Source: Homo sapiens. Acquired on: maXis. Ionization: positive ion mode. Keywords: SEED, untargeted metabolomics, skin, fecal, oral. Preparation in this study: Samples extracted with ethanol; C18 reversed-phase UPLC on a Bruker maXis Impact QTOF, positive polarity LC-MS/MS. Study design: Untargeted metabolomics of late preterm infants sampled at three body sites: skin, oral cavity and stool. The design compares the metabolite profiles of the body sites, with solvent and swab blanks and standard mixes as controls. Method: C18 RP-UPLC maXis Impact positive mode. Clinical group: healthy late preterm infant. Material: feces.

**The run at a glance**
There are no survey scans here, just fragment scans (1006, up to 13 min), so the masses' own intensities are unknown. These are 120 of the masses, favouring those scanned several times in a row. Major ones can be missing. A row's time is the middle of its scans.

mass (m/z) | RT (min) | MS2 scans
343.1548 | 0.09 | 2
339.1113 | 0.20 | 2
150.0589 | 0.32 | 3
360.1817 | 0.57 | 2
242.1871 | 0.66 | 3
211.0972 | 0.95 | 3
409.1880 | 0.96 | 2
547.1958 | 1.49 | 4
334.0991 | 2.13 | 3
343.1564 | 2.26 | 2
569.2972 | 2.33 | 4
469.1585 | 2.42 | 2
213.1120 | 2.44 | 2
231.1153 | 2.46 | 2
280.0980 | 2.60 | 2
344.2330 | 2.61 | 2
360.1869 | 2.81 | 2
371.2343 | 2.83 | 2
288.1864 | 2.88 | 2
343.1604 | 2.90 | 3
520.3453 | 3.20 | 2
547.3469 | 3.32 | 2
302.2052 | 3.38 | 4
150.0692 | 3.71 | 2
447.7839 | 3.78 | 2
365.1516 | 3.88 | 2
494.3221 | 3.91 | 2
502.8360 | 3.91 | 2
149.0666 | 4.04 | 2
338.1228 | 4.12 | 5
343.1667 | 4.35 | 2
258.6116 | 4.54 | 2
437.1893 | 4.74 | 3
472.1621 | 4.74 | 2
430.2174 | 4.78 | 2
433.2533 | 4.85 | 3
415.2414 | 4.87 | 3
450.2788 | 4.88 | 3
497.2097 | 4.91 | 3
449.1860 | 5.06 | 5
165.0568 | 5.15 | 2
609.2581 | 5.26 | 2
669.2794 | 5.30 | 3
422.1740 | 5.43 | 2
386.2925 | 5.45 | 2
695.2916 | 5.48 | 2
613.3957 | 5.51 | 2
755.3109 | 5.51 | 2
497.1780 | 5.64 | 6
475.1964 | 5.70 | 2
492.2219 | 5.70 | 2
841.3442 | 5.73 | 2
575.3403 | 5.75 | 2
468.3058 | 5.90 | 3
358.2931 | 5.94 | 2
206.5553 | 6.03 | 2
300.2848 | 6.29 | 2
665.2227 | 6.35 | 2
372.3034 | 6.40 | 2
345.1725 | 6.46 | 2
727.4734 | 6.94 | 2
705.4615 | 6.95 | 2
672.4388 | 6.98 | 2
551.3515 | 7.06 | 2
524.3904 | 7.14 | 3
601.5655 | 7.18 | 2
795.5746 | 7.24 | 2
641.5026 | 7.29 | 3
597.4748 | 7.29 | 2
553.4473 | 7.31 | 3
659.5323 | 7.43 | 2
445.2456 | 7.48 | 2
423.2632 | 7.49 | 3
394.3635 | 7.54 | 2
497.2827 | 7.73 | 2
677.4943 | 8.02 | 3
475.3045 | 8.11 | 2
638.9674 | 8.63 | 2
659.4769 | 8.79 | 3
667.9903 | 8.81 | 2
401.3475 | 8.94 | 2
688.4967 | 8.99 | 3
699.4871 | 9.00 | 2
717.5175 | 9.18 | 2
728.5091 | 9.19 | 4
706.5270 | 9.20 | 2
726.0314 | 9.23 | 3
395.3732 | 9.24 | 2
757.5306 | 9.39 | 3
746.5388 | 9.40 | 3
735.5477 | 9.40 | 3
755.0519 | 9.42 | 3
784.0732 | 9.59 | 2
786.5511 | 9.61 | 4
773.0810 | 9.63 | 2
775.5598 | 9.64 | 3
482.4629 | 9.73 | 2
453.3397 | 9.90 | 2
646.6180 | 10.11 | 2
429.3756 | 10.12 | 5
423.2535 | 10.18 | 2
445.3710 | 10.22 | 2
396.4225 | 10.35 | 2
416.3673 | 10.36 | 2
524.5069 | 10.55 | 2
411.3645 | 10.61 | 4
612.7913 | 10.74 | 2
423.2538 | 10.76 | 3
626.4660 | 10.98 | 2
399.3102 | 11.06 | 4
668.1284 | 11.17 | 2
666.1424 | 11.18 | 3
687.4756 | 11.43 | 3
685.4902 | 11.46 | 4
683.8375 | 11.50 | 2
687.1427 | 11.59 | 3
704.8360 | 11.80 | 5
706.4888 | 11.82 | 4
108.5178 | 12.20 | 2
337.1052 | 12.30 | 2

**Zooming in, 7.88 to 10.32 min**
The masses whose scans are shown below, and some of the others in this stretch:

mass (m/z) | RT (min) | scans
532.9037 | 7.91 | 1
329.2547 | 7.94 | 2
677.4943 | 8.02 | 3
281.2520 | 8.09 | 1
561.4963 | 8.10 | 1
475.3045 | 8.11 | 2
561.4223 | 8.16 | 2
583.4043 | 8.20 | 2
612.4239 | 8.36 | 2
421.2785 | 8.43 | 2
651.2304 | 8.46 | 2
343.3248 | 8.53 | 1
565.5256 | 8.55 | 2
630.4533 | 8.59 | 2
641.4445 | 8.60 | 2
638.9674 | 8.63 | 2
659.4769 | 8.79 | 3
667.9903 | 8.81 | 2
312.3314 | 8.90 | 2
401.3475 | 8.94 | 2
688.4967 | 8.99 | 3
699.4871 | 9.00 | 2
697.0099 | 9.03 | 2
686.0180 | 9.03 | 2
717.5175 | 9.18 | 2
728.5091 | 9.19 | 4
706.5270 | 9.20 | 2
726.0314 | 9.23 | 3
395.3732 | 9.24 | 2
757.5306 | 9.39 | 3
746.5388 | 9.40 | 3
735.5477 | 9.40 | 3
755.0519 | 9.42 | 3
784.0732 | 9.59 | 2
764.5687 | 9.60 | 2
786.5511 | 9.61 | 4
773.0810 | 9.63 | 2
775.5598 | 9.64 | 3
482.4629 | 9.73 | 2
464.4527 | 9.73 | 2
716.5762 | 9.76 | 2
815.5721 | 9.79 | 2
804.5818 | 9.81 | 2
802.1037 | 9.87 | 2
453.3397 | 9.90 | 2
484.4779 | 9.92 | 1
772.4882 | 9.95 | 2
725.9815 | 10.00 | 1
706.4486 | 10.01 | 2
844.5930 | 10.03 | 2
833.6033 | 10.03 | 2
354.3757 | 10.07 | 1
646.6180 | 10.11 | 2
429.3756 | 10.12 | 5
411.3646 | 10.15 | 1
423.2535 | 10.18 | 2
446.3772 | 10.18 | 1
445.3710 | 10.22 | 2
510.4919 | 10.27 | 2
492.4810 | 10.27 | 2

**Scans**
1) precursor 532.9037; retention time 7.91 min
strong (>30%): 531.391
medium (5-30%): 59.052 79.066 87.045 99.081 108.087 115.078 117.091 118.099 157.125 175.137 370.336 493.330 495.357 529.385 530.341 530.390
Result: By mass alone: 118.099 C4H12N3O+, 87.045 C4H7O2+.

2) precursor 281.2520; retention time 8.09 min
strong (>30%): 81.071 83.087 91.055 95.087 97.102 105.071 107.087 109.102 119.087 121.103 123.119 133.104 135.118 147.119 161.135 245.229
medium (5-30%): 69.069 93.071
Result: Best ion formula, uncertain: C18H33O2+. Estimated probability 0.80.
Peaks: 69.069 C5H9+ | 81.071 C6H9+ | 83.087 C6H11+ | 91.055 C7H7+ | 93.071 C7H9+ | 95.087 C7H11+ | 97.102 C7H13+ | 105.071 C8H9+ | 107.087 C8H11+ | 109.102 C8H13+ | 119.087 C9H11+ | 135.118 C10H15+ | 245.229 C18H29+ (2 H2O lost)

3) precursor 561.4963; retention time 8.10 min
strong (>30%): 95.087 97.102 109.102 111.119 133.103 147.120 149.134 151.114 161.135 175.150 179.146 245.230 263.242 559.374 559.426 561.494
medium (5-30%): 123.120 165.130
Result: By mass alone: 149.134 C11H17+, 109.102 C8H13+, 97.102 C7H13+, 95.087 C7H11+.

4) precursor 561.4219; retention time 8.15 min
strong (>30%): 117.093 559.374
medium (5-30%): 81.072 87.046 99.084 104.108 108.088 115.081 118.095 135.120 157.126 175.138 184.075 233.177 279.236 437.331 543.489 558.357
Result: By mass alone: 104.108 C5H14NO+, 87.046 C4H7O2+, 81.072 C6H9+.

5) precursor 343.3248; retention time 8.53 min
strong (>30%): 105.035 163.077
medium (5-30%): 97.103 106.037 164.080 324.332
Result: Composition C21H43O3+; not identified further.

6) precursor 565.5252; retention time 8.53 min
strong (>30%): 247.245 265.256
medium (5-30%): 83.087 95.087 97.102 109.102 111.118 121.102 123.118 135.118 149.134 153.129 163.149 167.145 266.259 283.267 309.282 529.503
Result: Composition C36H69O4+; not identified further. Estimated probability 1.00. Likely class: Fatty Acyls.
Peaks: 95.087 C7H11+ | 97.102 C7H13+ | 109.102 C8H13+ | 111.118 C8H15+ | 121.102 C9H13+ | 123.118 C9H15+ | 135.118 C10H15+ | 149.134 C11H17+ | 153.129 C10H17O+ | 163.149 C12H19+ | 167.145 C11H19O+ | 247.245 C18H31+ | 283.267 C18H35O2+ | 309.282 C20H37O2+ | 529.503 C36H65O2+ (2 H2O lost)

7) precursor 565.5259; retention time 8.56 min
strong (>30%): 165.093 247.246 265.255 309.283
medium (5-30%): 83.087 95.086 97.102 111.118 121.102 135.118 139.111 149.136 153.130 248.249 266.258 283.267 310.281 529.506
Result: Composition C36H69O4+; not identified further. Estimated probability 1.00. Likely class: Fatty Acyls.
Peaks: 83.087 C6H11+ | 95.086 C7H11+ | 97.102 C7H13+ | 111.118 C8H15+ | 121.102 C9H13+ | 135.118 C10H15+ | 165.093 C10H13O2+ | 265.255 C18H33O+

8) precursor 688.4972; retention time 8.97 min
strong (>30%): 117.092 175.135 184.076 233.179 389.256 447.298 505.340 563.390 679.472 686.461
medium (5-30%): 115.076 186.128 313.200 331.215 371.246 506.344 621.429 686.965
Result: Precursor ion composition C37H71NO8P+; no structure assigned.
Peaks: 115.076 C6H11O2+ | 117.092 C6H13O2+ | 184.076 C12H10NO+ | 186.128 C13H16N+ | 313.200 C17H29O5+ | 621.429 C36H62O6P+

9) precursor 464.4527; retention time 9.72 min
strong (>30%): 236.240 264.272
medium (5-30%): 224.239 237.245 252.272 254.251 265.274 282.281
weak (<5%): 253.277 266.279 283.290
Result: Composition C30H58NO2+; not identified further. Much of the strong signal is not assigned to this ion.

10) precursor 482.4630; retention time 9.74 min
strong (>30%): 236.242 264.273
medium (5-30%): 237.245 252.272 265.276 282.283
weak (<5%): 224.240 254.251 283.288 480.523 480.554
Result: Likely the lipid Cer 30:1;O2 (C30H59NO3, [M+H]+). Much of the strong signal is not assigned to this ion.

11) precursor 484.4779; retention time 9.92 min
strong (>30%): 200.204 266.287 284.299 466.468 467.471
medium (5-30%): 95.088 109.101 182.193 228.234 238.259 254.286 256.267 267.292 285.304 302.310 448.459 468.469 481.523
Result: Ion C30H62NO3+, likely [M+H]+ of C30H61NO3; structure open.

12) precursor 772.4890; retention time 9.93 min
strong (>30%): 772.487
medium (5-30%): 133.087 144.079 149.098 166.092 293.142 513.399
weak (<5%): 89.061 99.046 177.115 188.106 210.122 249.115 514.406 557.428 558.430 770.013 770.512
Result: By mass alone: 149.098 C10H13O+, 89.061 C4H9O2+.

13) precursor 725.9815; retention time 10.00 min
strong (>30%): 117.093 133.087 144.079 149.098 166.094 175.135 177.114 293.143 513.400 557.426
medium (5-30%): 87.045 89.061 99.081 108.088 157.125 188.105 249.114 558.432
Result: By mass alone: 149.098 C10H13O+, 117.093 C6H13O2+, 89.061 C4H9O2+, 87.045 C4H7O2+.

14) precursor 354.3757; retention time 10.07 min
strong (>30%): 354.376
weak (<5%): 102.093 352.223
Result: Ion C23H48NO+, likely [M+H]+ of C23H47NO; structure open. Estimated probability 0.92. Likely class: Fatty Acyls. This scan alone may not settle the call.
Peaks: 102.093 C5H12NO+ | 354.376 C23H48NO+ (precursor)
Possible structures for C23H47NO [M+H]+ (probability): N-undecyldodecanamide, CCCCCCCCCCCNC(=O)CCCCCCCCCCC 0.06 | N-methyldocosanamide, CCCCCCCCCCCCCCCCCCCCCC(=O)NC 0.05 | other 0.89

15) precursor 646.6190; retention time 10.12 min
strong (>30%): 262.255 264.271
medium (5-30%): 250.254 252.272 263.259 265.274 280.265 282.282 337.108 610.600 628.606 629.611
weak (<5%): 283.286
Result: Cer 42:3;O2, C42H79NO3, [M+H]+; ceramide by its class-specific fragments.
Peaks: 250.254 C17H32N+ | 252.272 C17H34N+ | 262.255 C18H32N+ | 264.271 C18H34N+ | 280.265 C18H34NO+ | 282.282 C18H36NO+ | 628.606 C42H78NO2+ (H2O lost)

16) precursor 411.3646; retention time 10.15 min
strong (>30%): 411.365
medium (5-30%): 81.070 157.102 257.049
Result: Best ion formula, uncertain: C29H47O+. Estimated probability 0.55.
Peaks: 81.070 C6H9+ | 157.102 C12H13+ | 411.365 C29H47O+ (precursor)
Possible structures for C29H46O [M+H]+ (probability): Calysterol, CC(C)C1=C(CC(C)C2CCC3C4CC=C5CC(O)CCC5(C)C4CCC23C)C1C 0.11 | CCC(CCC(C)C1CCC2C3CC(=O)C4=CC=CCC4(C)C3CCC12C)C(C)C 0.04 | other 0.85

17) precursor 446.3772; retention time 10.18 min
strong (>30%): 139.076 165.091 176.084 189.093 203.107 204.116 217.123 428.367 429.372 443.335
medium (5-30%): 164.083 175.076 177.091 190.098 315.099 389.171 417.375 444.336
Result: Precursor loses H2O to 428.367.

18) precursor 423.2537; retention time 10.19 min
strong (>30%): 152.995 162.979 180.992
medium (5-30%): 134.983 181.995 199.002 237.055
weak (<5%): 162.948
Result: Ion C20H40O7P+, likely [M+H]+ of C20H39O7P; structure open. This scan alone may not settle the call. Estimated probability 0.86.
Peaks: 152.995 C3H6O5P+ | 162.979 C4H4O5P+ | 180.992 C4H6O6P+ | 237.055 C8H14O6P+
Possible structures for C20H39O7P [M+H]+ (probability): dibutyl 2-dibutoxyphosphorylbutanedioate, CCCCOC(=O)CC(C(=O)OCCCC)P(=O)(OCCCC)OCCCC 0.30 | (1,4-dioctoxy-1,4-dioxobutan-2-yl)phosphonic acid, CCCCCCCCOC(=O)CC(C(=O)OCCCCCCCC)P(=O)(O)O 0.11 | other 0.59

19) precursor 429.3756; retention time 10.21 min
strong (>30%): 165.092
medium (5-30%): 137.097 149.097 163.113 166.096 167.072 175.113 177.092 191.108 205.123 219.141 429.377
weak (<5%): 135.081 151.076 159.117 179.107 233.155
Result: Composition C29H49O2+; not identified further. Estimated probability 0.99. Likely class: Prenol lipids.
Peaks: 137.097 C9H13O+ | 149.097 C10H13O+ | 163.113 C11H15O+ | 165.092 C10H13O2+ | 175.113 C12H15O+ | 177.092 C11H13O2+ | 179.107 C11H15O2+ | 191.108 C12H15O2+ | 205.123 C13H17O2+ | 219.141 C14H19O2+ | 233.155 C15H21O2+ | 429.377 C29H49O2+ (precursor)

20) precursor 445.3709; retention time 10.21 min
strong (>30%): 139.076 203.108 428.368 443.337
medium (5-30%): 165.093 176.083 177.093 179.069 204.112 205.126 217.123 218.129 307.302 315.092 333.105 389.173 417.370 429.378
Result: Ion C29H49O3+, likely [M+H]+ of C29H48O3; structure open. Estimated probability 0.77. Likely class: Prenol lipids. This scan alone may not settle the call.
Peaks: 139.076 C8H11O2+ | 165.093 C10H13O2+ | 177.093 C11H13O2+ | 203.108 C13H15O2+ | 217.123 C14H17O2+ | 307.302 C21H39O+
Possible structures for C29H48O3 [M+H]+ (probability): Cc1c(C)c2c(c(C)c1O)CCC(C)(CCCC(C)CCCC(C)CCCC(C)C=O)O2 (in silico) 0.06 | Cc1c(C)c2c(c(C)c1O)CC(=O)C(C)(CCCC(C)CCCC(C)CCCC(C)C)O2 0.03 | Cc1c(C)c2c(c(C)c1O)CCC(C)(CCCC(C)CCCC(C)CCCC1(C)CO1)O2 (in silico) 0.03 | other 0.88

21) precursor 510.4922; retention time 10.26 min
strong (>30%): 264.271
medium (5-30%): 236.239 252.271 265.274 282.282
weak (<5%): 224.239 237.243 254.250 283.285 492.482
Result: Level 3: Cer 18:1;O2/14:0 | C32H63NO3 | [M+H]+.
Peaks: 236.239 C16H30N+ | 252.271 C17H34N+ | 254.250 C16H32NO+ | 264.271 C18H34N+ | 282.282 C18H36NO+

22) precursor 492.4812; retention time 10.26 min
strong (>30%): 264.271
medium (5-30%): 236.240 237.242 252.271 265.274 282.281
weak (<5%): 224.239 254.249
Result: Elutes with scan 21, and the two masses fit one molecule, C32H63NO3, as [M+H]+ there and [M+H-H2O]+ here. ceramide; Cer 18:1;O2/14:0; C32H63NO3; [M+H-H2O]+. Double-bond positions are not determined.
Peaks: 236.240 C16H30N+ | 252.271 C17H34N+ | 254.249 C16H32NO+ | 264.271 C18H34N+ | 282.281 C18H36NO+

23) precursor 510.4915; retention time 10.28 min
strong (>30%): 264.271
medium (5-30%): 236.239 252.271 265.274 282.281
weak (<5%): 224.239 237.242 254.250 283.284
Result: ceramide; Cer 18:1;O2/14:0; C32H63NO3; [M+H]+. Double-bond positions are not determined.
Peaks: 236.239 C16H30N+ | 252.271 C17H34N+ | 254.250 C16H32NO+ | 264.271 C18H34N+ | 282.281 C18H36NO+

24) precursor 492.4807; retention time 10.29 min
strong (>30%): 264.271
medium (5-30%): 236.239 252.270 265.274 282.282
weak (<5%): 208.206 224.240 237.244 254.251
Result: Appears at about the same time as scan 21, and the two masses fit one molecule, C32H63NO3, as [M+H]+ there and [M+H-H2O]+ here. Cer 18:1;O2/14:0, C32H63NO3, [M+H-H2O]+; ceramide by its class-specific fragments.
Peaks: 224.240 C15H30N+ | 236.239 C16H30N+ | 252.270 C17H34N+ | 264.271 C18H34N+ | 282.282 C18H36NO+

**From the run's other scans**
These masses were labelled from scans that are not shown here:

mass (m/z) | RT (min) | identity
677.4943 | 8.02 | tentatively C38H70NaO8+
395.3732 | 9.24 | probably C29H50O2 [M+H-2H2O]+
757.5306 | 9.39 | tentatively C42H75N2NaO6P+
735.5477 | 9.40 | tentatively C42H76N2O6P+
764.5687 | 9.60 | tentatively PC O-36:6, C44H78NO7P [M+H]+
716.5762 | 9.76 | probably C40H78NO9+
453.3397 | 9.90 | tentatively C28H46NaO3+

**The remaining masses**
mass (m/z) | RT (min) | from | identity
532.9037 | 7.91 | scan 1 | not assigned
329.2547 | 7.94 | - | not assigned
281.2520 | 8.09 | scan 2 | tentatively C18H33O2+
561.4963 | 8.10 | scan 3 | not assigned
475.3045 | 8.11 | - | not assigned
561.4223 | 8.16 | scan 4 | not assigned
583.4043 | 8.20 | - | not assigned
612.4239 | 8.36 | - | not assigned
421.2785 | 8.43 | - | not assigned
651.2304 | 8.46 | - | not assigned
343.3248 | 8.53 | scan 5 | probably C21H43O3+
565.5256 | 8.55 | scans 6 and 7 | C36H69O4+
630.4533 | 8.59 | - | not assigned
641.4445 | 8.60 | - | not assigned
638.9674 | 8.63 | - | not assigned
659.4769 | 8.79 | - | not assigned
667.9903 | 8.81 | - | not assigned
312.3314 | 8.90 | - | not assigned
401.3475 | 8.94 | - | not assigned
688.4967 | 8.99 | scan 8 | C37H71NO8P+
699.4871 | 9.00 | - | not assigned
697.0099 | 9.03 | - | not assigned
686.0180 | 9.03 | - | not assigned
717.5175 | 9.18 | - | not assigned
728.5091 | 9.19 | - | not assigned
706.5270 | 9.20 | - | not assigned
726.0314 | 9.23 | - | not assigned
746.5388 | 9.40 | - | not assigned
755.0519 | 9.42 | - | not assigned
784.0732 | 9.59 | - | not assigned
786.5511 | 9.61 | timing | probably [M+Na]+ of the molecule that gives 764.5687 (tentatively PC O-36:6)
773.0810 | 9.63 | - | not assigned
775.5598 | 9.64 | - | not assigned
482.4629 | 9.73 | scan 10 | likely Cer 30:1;O2, C30H59NO3 [M+H]+ (the spectrum may be mixed)
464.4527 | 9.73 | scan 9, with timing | probably [M+H-H2O]+ of the molecule that gives 482.4629 (likely Cer 30:1;O2)
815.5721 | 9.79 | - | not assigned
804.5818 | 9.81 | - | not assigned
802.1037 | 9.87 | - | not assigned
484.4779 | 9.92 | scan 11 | probably C30H61NO3 [M+H]+
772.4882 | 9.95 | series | likely a PEG-type polymer or detergent, in a series 44.026 Da apart in neutral mass
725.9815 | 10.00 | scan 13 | not assigned
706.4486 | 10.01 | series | likely a PEG-type polymer or detergent, in a series 44.026 Da apart in neutral mass
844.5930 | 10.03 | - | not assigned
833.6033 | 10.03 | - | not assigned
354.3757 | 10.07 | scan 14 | probably C23H47NO [M+H]+
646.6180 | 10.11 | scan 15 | Cer 42:3;O2, C42H79NO3 [M+H]+
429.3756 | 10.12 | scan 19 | C29H49O2+
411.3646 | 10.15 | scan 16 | tentatively C29H47O+
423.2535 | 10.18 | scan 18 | probably C20H39O7P [M+H]+
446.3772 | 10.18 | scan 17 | not assigned
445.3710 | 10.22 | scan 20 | probably C29H48O3 [M+H]+
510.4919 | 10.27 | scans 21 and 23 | Cer 18:1;O2/14:0, C32H63NO3 [M+H]+
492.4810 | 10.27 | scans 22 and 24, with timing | probably [M+H-H2O]+ of the molecule that gives 510.4919 (Cer 18:1;O2/14:0)

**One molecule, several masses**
- At 9.60 min, 2 masses probably come from one molecule, tentatively PC O-36:6 (C44H78NO7P): 764.5687 [M+H]+ and 786.5511 [M+Na]+.
- At 9.73 min, 2 masses probably come from one molecule, likely Cer 30:1;O2 (C30H59NO3): 482.4629 [M+H]+ and 464.4527 [M+H-H2O]+.
- At 10.27 min, 2 masses probably come from one molecule, Cer 18:1;O2/14:0 (C32H63NO3): 510.4919 [M+H]+ and 492.4810 [M+H-H2O]+.